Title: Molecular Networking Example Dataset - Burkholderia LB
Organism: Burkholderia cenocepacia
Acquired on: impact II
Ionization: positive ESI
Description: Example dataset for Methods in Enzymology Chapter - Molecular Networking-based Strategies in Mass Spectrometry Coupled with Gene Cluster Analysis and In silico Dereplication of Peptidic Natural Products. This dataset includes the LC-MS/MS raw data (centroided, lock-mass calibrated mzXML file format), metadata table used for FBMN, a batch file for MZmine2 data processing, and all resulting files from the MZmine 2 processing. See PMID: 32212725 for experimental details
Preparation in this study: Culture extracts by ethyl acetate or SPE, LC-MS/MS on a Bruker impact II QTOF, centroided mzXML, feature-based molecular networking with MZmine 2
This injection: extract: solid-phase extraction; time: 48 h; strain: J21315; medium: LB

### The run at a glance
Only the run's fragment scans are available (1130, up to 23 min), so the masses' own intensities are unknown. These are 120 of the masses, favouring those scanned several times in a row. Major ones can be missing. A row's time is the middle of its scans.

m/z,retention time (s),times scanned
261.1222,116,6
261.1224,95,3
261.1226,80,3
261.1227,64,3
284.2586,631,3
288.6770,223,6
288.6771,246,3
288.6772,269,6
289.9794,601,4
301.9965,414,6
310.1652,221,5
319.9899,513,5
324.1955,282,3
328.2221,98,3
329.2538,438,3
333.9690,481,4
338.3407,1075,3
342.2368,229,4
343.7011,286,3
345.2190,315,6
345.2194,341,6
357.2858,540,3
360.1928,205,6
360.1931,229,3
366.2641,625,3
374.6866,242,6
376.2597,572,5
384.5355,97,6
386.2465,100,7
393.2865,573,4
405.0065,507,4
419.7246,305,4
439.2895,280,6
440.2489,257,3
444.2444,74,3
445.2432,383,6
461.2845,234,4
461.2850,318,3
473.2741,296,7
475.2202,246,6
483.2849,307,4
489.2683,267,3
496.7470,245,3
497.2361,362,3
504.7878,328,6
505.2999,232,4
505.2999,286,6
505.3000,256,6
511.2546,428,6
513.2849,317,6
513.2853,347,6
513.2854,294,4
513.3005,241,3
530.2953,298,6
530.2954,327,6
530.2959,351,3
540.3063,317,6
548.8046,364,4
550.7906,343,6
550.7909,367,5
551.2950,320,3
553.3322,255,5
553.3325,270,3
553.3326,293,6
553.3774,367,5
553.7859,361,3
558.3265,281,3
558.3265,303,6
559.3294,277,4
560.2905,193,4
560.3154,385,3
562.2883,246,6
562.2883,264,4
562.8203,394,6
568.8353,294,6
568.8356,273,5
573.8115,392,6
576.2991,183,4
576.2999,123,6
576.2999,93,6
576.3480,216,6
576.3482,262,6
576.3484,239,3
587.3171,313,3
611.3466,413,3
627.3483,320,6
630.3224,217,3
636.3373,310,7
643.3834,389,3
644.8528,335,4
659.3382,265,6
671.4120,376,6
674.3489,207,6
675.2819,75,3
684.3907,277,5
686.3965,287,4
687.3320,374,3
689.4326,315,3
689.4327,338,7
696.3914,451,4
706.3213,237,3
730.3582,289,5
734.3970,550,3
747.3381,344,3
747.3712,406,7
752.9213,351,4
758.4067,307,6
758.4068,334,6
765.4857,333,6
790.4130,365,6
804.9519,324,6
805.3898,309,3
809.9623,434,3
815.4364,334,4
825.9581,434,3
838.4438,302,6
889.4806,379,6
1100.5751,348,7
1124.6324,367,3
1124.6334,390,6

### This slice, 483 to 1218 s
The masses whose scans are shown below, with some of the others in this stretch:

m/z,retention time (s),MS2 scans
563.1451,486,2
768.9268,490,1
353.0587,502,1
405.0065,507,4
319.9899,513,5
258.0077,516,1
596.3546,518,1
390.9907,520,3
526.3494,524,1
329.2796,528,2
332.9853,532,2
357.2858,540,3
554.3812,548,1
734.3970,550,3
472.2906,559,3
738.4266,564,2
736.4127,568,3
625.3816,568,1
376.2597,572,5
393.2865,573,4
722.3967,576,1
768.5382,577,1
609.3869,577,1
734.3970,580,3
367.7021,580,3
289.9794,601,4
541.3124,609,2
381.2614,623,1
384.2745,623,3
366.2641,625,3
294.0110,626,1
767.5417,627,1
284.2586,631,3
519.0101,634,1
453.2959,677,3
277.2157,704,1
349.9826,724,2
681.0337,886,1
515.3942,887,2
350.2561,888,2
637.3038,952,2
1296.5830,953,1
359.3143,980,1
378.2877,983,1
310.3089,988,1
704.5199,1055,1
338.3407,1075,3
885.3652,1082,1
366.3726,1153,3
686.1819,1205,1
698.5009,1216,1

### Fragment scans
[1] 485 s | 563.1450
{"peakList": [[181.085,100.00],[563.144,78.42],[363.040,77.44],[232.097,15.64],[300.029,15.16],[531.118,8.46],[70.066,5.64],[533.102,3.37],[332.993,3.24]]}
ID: Tentative formulas, best first: C18H32N2O16P+, score 0.08. Low-mass fragments fit 70.066 C4H8N+.

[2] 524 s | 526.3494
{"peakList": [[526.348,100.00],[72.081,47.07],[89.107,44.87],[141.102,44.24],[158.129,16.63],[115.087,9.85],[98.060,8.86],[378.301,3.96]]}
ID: Low-mass fragments fit 115.087 C5H11N2O+, 89.107 C4H13N2+, 72.081 C4H10N+.

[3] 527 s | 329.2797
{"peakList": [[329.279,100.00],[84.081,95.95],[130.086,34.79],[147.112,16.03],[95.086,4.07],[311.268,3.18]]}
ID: Tentatively Lauroyl Lysine, CCCCCCCCCCCC(=O)NCCCCC(N)C(=O)O or a related isomer (C18H36N2O3, [M+H]+). Likely class: Carboxylic acids and derivatives.
Assigned peaks: 84.081 C5H10N+; 95.086 C7H11+; 130.086 C6H12NO2+; 147.112 C6H15N2O2+; 329.279 C18H37N2O3+ precursor

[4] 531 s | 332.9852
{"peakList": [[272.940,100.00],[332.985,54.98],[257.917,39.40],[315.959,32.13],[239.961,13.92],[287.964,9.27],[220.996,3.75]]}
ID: Reads as inorganic or metal-containing ion.

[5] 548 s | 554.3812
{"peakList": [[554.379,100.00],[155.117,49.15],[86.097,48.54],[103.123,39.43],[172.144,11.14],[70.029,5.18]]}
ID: Low-mass fragments fit 103.123 C5H15N2+, 86.097 C5H12N+, 70.029 C3H4NO+. Possible markers: 86.097 (leucine or isoleucine immonium).

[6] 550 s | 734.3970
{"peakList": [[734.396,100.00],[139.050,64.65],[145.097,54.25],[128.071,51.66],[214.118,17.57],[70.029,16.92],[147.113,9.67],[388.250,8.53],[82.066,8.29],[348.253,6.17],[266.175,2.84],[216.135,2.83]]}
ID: Low-mass fragments fit 82.066 C5H8N+, 70.029 C3H4NO+.

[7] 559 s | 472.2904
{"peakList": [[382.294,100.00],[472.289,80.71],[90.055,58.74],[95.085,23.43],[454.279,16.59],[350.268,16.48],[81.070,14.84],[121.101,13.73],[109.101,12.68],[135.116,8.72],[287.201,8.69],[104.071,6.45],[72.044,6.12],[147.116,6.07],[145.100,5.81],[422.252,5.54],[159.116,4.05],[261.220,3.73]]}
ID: Likely formula C24H41NO8 ([M+H]+, ion C24H42NO8+). Likely class: Carboxylic acids and derivatives.
Assigned peaks: 72.044 C3H6NO+; 81.070 C6H9+; 90.055 C3H8NO2+; 95.085 C7H11+; 104.071 C4H10NO2+; 109.101 C8H13+; 121.101 C9H13+; 135.116 C10H15+; 145.100 C11H13+; 147.116 C11H15+; 159.116 C12H15+; 350.268 C21H36NO3+; 382.294 C22H40NO4+ loss of C2H2O4; 422.252 C23H36NO6+; 454.279 C24H40NO7+ loss of H2O; 472.289 C24H42NO8+ precursor

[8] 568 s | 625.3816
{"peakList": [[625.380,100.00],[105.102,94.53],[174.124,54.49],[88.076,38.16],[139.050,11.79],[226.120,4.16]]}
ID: Low-mass fragments fit 105.102 C4H13N2O+, 88.076 C4H10NO+.

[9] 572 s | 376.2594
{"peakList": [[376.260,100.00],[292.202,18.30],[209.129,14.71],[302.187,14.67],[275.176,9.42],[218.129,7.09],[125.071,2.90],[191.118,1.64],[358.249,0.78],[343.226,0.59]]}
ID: [M+H]+ of C21H33N3O3; best candidate, uncertain: CC(C)(C)C(=O)Nc1cc(NC(=O)C(C)(C)C)cc(NC(=O)C(C)(C)C)c1.
Ranked candidates for C21H33N3O3 [M+H]+: CC(C)(C)C(=O)Nc1cc(NC(=O)C(C)(C)C)cc(NC(=O)C(C)(C)C)c1 (69%); not listed (31%)
Assigned peaks: 125.071 C6H9N2O+; 191.118 C11H15N2O+; 209.129 C11H17N2O2+; 218.129 C12H16N3O+; 275.176 C16H23N2O2+; 302.187 C17H24N3O2+ loss of C4H10O; 358.249 C21H32N3O2+ loss of H2O; 376.260 C21H34N3O3+ precursor

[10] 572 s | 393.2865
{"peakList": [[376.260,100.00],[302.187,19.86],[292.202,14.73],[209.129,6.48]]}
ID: Elutes with scan 9, and together they fit one molecule, C21H33N3O3, as [M+H]+ there and [M+NH4]+ here. [M+NH4]+ of C21H33N3O3; best candidate, uncertain: CC(C)(C)C(=O)Nc1cc(NC(=O)C(C)(C)C)cc(NC(=O)C(C)(C)C)c1. Likely class: Benzene and substituted derivatives.
Ranked candidates for C21H33N3O3 [M+NH4]+: CC(C)(C)C(=O)Nc1cc(NC(=O)C(C)(C)C)cc(NC(=O)C(C)(C)C)c1 (65%); N-[3,5-bis(2-methylbutanoylamino)phenyl]-2-methylbutanamide, CCC(C)C(=O)Nc1cc(NC(=O)C(C)CC)cc(NC(=O)C(C)CC)c1 (5%); not listed (30%)
Assigned peaks: 209.129 C11H17N2O2+; 292.202 C16H26N3O2+; 376.260 C21H34N3O3+ loss of NH3

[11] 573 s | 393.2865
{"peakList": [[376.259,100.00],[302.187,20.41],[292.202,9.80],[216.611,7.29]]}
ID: Comes out with scan 9, and the two masses fit one molecule, C21H33N3O3, as [M+H]+ there and [M+NH4]+ here. [M+NH4]+ of C21H33N3O3; best candidate, uncertain: CC(C)(C)C(=O)Nc1cc(NC(=O)C(C)(C)C)cc(NC(=O)C(C)(C)C)c1.
Ranked candidates for C21H33N3O3 [M+NH4]+: CC(C)(C)C(=O)Nc1cc(NC(=O)C(C)(C)C)cc(NC(=O)C(C)(C)C)c1 (65%); not listed (35%)
Assigned peaks: 292.202 C16H26N3O2+; 376.259 C21H34N3O3+ loss of NH3

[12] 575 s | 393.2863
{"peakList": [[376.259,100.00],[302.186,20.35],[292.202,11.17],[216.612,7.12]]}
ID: Appears at about the same time as scan 9, and the two masses fit one molecule, C21H33N3O3, as [M+H]+ there and [M+NH4]+ here. [M+NH4]+ of C21H33N3O3; best candidate, uncertain: CC(C)(C)C(=O)Nc1cc(NC(=O)C(C)(C)C)cc(NC(=O)C(C)(C)C)c1.
Ranked candidates for C21H33N3O3 [M+NH4]+: CC(C)(C)C(=O)Nc1cc(NC(=O)C(C)(C)C)cc(NC(=O)C(C)(C)C)c1 (65%); not listed (35%)
Assigned peaks: 292.202 C16H26N3O2+; 376.259 C21H34N3O3+ loss of NH3

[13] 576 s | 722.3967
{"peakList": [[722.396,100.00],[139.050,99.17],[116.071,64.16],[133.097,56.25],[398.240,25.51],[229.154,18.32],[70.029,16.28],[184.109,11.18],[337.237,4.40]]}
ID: Low-mass fragments fit 116.071 C5H10NO2+, 70.029 C3H4NO+.

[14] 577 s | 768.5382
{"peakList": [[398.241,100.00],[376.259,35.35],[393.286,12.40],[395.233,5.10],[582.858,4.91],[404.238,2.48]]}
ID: [2M+NH4]+ of C21H33N3O3; best candidate, uncertain: CC(C)(C)C(=O)Nc1cc(NC(=O)C(C)(C)C)cc(NC(=O)C(C)(C)C)c1. This ion alone may not settle the call.

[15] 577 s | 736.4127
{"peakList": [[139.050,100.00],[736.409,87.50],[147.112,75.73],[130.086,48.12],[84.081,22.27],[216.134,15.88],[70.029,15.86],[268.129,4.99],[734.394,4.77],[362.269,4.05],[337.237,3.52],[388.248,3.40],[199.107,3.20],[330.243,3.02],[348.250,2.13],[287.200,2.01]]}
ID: Low-mass fragments fit 84.081 C5H10N+, 70.029 C3H4NO+. Possible markers: 84.081 (lysine or pipecolate immonium).

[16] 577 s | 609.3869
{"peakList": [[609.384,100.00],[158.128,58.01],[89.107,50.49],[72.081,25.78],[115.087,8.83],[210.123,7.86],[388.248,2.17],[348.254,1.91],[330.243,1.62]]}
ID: Low-mass fragments fit 115.087 C5H11N2O+, 89.107 C4H13N2+, 72.081 C4H10N+.

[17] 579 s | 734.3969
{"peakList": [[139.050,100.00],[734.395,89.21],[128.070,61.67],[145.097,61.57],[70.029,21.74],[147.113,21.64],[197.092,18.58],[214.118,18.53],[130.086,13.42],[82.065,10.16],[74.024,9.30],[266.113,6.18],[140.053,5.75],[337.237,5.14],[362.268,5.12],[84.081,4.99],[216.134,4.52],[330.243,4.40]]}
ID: Low-mass fragments fit 82.065 C5H8N+, 74.024 C2H4NO2+, 70.029 C3H4NO+.

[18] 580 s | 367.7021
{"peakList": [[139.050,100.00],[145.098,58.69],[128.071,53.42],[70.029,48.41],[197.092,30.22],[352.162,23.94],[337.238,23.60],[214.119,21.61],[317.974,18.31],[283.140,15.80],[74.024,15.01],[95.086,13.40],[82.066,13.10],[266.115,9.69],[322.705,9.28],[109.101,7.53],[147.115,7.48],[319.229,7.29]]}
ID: Low-mass fragments fit 109.101 C8H13+, 95.086 C7H11+, 82.066 C5H8N+, 74.024 C2H4NO2+, 70.029 C3H4NO+.

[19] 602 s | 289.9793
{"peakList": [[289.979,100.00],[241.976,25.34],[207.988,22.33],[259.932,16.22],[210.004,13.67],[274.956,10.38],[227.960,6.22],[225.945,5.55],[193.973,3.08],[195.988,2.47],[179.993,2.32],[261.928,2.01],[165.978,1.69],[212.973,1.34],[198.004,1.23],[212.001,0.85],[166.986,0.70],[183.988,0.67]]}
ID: Reads as inorganic or metal-containing ion.

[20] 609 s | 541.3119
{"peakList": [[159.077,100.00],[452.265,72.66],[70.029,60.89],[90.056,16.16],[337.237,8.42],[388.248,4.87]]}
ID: Tentative composition C27H45N2O9+.
Assigned peaks: 70.029 C3H4NO+; 90.056 C3H8NO2+; 159.077 C6H11N2O3+; 337.237 C20H33O4+; 388.248 C23H34NO4+; 452.265 C24H38NO7+ loss of C3H7NO2

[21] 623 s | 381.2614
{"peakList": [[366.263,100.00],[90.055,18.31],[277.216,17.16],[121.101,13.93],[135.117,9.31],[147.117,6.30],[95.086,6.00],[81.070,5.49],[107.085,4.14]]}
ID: Low-mass fragments fit 147.117 C11H15+, 135.117 C10H15+, 121.101 C9H13+, 95.086 C7H11+, 90.055 C3H8NO2+, 81.070 C6H9+.

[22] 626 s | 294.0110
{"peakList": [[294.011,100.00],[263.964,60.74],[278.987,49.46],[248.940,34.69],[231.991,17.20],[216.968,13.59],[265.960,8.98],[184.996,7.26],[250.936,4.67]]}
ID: Reads as inorganic or metal-containing ion.

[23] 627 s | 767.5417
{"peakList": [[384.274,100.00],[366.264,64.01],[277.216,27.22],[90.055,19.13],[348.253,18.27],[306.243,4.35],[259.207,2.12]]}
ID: Tentative composition C42H75N2O10+.
Assigned peaks: 90.055 C3H8NO2+; 277.216 C18H29O2+; 306.243 C19H32NO2+; 348.253 C21H34NO3+; 366.264 C21H36NO4+; 384.274 C21H38NO5+

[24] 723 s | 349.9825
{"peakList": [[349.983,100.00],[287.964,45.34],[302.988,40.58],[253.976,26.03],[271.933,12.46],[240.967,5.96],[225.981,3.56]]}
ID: Reads as inorganic or metal-containing ion.

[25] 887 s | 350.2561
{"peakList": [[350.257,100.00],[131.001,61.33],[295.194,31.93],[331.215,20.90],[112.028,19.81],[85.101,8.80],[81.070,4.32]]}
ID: Low-mass fragments fit 85.101 C6H13+, 81.070 C6H9+.

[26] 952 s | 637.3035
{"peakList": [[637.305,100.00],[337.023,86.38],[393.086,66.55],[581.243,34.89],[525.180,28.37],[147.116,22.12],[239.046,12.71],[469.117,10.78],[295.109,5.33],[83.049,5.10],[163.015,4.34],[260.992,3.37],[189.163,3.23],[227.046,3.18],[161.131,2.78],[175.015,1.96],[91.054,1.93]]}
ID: [M+H]+ of C33H50O8P2; best candidate, uncertain: CC(C)(C)c1ccc(OP2(=O)OCC3(CO2)COP(=O)(Oc2ccc(C(C)(C)C)cc2C(C)(C)C)OC3)c(C(C)(C)C)c1. A better scan would help confirm this.
Ranked candidates for C33H50O8P2 [M+H]+: CC(C)(C)c1ccc(OP2(=O)OCC3(CO2)COP(=O)(Oc2ccc(C(C)(C)C)cc2C(C)(C)C)OC3)c(C(C)(C)C)c1 (60%); not listed (40%)
Assigned peaks: 83.049 C5H7O+; 147.116 C11H15+; 163.015 C5H8O4P+; 393.086 C15H23O8P2+; 469.117 C21H27O8P2+; 525.180 C25H35O8P2+; 581.243 C29H43O8P2+ loss of C4H8; 637.305 C33H51O8P2+ precursor

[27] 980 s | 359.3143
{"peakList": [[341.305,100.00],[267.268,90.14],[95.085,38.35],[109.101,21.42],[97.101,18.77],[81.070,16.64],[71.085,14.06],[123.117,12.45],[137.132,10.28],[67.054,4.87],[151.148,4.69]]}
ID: Probably MG 18:0, C21H42O4, as [M+H]+.
Assigned peaks: 67.054 C5H7+; 71.085 C5H11+; 81.070 C6H9+; 95.085 C7H11+; 97.101 C7H13+; 109.101 C8H13+; 123.117 C9H15+; 137.132 C10H17+; 151.148 C11H19+; 267.268 C18H35O+ loss of C3H8O3; 341.305 C21H41O3+ loss of H2O

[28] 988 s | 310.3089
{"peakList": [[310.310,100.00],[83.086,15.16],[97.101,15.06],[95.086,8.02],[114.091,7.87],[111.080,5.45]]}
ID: Likely formula C20H39NO ([M+H]+, ion C20H40NO+).
Assigned peaks: 83.086 C6H11+; 95.086 C7H11+; 97.101 C7H13+; 111.080 C7H11O+; 114.091 C6H12NO+; 310.310 C20H40NO+ precursor

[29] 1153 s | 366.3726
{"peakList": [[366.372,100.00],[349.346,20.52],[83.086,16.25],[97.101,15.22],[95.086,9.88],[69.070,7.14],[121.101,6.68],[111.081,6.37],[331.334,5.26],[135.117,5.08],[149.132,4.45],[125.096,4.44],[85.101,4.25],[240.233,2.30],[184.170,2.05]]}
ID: Likely formula C24H47NO ([M+H]+, ion C24H48NO+).
Assigned peaks: 69.070 C5H9+; 83.086 C6H11+; 85.101 C6H13+; 95.086 C7H11+; 97.101 C7H13+; 111.081 C7H11O+; 121.101 C9H13+; 125.096 C8H13O+; 135.117 C10H15+; 149.132 C11H17+; 184.170 C11H22NO+; 240.233 C15H30NO+; 331.334 C24H43+ loss of H2O + NH3; 349.346 C24H45O+ loss of NH3; 366.372 C24H48NO+ precursor

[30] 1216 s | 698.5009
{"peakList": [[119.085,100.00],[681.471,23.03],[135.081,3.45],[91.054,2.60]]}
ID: Likely formula C42H64O7 ([M+NH4]+, ion C42H68NO7+).
Ranked candidates for C42H64O7 [M+NH4]+: CCCCCCCCCCCCCCCCCC(=O)OCC(O)C1OC(c2ccc(C)c(C)c2)OC2COC(c3ccc(C)c(C)c3)OC21 (33%); not listed (67%)
Assigned peaks: 119.085 C9H11+; 681.471 C42H65O7+ loss of NH3

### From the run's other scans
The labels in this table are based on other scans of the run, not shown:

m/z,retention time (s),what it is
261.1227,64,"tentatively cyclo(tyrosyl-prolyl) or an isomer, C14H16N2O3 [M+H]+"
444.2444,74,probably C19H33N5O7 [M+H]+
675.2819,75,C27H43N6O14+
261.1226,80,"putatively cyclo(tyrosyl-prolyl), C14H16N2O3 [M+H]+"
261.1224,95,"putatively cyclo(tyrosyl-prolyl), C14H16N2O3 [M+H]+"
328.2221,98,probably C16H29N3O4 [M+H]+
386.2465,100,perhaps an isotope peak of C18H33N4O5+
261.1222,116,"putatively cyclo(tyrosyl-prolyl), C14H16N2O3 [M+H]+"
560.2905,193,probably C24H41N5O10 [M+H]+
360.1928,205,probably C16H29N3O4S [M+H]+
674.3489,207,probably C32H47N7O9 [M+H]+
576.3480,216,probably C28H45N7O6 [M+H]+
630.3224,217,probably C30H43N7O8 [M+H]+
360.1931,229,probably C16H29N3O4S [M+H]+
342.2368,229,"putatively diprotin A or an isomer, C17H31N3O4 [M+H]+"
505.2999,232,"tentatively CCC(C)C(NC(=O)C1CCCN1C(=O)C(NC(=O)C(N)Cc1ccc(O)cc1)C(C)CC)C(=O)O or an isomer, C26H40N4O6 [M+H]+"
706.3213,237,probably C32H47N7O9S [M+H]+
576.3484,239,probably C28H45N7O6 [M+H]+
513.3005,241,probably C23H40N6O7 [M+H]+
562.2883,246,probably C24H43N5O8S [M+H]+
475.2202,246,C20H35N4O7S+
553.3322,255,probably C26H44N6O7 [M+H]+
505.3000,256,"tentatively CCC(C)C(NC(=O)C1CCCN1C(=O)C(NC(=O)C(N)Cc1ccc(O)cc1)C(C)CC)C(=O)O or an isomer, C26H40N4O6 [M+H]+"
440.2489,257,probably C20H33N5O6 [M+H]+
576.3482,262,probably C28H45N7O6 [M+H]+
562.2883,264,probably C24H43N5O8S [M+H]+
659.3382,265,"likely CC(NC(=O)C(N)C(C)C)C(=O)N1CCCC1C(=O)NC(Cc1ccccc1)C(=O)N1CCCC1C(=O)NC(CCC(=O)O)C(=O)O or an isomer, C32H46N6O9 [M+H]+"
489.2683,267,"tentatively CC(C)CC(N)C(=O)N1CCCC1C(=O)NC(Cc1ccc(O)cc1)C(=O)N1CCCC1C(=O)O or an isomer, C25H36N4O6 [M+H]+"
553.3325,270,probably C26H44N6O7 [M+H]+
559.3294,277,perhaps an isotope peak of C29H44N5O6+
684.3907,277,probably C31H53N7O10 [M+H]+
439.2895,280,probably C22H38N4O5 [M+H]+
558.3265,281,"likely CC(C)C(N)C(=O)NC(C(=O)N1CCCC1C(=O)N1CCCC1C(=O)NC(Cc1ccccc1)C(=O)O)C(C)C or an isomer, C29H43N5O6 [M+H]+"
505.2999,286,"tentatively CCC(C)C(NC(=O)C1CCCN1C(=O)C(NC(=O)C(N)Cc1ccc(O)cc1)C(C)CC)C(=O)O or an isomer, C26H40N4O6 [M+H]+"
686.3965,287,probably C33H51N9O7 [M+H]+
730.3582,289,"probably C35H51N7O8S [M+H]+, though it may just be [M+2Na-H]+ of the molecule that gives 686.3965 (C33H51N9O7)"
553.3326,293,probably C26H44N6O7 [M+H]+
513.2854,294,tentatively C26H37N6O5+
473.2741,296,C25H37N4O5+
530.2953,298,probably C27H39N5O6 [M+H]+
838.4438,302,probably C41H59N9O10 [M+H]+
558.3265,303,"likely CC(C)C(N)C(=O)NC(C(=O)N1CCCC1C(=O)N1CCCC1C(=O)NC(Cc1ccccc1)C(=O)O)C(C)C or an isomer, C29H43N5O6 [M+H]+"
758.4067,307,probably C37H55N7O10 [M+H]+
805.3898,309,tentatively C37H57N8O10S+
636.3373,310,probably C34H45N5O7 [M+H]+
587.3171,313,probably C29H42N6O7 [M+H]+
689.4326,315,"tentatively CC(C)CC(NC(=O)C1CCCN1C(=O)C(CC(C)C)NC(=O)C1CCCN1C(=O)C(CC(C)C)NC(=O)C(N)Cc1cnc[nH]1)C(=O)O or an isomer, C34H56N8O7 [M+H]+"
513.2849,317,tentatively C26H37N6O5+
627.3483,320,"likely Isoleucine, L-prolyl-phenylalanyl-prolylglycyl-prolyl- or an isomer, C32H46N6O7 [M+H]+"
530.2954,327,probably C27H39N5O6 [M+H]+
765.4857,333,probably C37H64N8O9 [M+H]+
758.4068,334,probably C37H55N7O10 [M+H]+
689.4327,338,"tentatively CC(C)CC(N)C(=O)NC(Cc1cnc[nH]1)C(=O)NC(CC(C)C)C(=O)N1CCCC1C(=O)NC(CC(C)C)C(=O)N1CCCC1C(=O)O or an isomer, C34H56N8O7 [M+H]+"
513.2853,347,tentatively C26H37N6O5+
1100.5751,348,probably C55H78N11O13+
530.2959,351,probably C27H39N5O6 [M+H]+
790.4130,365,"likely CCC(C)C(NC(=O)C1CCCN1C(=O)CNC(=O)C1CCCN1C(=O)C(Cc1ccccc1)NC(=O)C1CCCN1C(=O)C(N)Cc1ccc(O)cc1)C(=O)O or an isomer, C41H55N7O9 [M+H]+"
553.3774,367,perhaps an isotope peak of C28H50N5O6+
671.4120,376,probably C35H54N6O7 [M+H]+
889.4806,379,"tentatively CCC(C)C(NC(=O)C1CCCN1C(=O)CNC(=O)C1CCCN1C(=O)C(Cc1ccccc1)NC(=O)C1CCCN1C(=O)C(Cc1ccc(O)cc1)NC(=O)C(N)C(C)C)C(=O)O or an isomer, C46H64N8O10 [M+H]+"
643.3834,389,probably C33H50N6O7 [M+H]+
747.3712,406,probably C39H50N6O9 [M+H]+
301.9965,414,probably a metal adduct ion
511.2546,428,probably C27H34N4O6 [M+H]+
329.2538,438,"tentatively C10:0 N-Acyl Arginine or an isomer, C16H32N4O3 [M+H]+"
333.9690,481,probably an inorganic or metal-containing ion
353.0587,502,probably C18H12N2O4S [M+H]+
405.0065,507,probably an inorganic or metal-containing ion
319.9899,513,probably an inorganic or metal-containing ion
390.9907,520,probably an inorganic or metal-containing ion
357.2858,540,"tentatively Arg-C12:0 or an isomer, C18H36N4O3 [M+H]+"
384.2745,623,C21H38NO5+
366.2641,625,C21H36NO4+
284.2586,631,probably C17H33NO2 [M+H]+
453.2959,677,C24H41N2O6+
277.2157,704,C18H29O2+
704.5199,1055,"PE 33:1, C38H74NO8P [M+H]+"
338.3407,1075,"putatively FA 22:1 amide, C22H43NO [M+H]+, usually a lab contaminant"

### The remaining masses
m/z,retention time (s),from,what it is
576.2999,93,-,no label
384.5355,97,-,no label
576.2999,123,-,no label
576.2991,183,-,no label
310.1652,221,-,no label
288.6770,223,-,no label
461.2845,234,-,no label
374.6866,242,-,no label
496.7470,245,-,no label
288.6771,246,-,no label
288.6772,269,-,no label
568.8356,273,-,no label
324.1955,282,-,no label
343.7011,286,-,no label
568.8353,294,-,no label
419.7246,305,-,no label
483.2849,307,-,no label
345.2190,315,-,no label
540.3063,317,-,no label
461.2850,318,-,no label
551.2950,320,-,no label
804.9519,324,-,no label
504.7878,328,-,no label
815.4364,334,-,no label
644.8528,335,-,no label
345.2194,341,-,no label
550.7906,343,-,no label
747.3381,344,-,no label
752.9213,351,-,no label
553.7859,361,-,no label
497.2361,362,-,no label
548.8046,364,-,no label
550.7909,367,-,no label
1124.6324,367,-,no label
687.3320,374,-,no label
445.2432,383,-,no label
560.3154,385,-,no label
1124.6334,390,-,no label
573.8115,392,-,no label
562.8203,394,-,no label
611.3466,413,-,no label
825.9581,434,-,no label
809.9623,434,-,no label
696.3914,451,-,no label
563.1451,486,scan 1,no label
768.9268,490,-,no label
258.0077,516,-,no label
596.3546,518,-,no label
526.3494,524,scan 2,no label
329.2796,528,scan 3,"tentatively Lauroyl Lysine or an isomer, C18H36N2O3 [M+H]+"
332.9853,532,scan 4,probably an inorganic or metal-containing ion
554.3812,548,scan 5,no label
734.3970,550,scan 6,no label
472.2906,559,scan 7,probably C24H41NO8 [M+H]+
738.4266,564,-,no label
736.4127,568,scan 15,no label
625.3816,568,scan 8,no label
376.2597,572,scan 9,"tentatively CC(C)(C)C(=O)Nc1cc(NC(=O)C(C)(C)C)cc(NC(=O)C(C)(C)C)c1, C21H33N3O3 [M+H]+, usually a lab contaminant"
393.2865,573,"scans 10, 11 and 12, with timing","probably [M+NH4]+ of the molecule that gives 376.2597 (C21H33N3O3), usually a lab contaminant"
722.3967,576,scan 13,no label
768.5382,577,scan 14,"tentatively CC(C)(C)C(=O)Nc1cc(NC(=O)C(C)(C)C)cc(NC(=O)C(C)(C)C)c1, C21H33N3O3 [2M+NH4]+, usually a lab contaminant"
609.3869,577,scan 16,no label
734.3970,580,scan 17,no label
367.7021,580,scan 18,no label
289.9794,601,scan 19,probably an inorganic or metal-containing ion
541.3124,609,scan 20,tentatively C27H45N2O9+
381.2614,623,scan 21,no label
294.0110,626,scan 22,probably an inorganic or metal-containing ion
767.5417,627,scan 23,tentatively C42H75N2O10+
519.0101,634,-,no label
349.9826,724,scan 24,probably an inorganic or metal-containing ion
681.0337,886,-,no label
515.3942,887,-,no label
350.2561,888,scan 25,no label
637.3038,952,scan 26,"tentatively CC(C)(C)c1ccc(OP2(=O)OCC3(CO2)COP(=O)(Oc2ccc(C(C)(C)C)cc2C(C)(C)C)OC3)c(C(C)(C)C)c1, C33H50O8P2 [M+H]+, usually a lab contaminant"
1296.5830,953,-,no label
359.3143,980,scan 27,"likely MG 18:0, C21H42O4 [M+H]+"
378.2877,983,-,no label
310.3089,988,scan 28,probably C20H39NO [M+H]+
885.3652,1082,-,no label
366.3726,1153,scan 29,probably C24H47NO [M+H]+
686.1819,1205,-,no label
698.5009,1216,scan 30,probably C42H64O7 [M+NH4]+

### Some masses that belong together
- At 572 s, 2 masses probably come from one molecule, tentatively CC(C)(C)C(=O)Nc1cc(NC(=O)C(C)(C)C)cc(NC(=O)C(C)(C)C)c1 (C21H33N3O3), usually a lab contaminant: 376.2597 [M+H]+ and 393.2865 [M+NH4]+.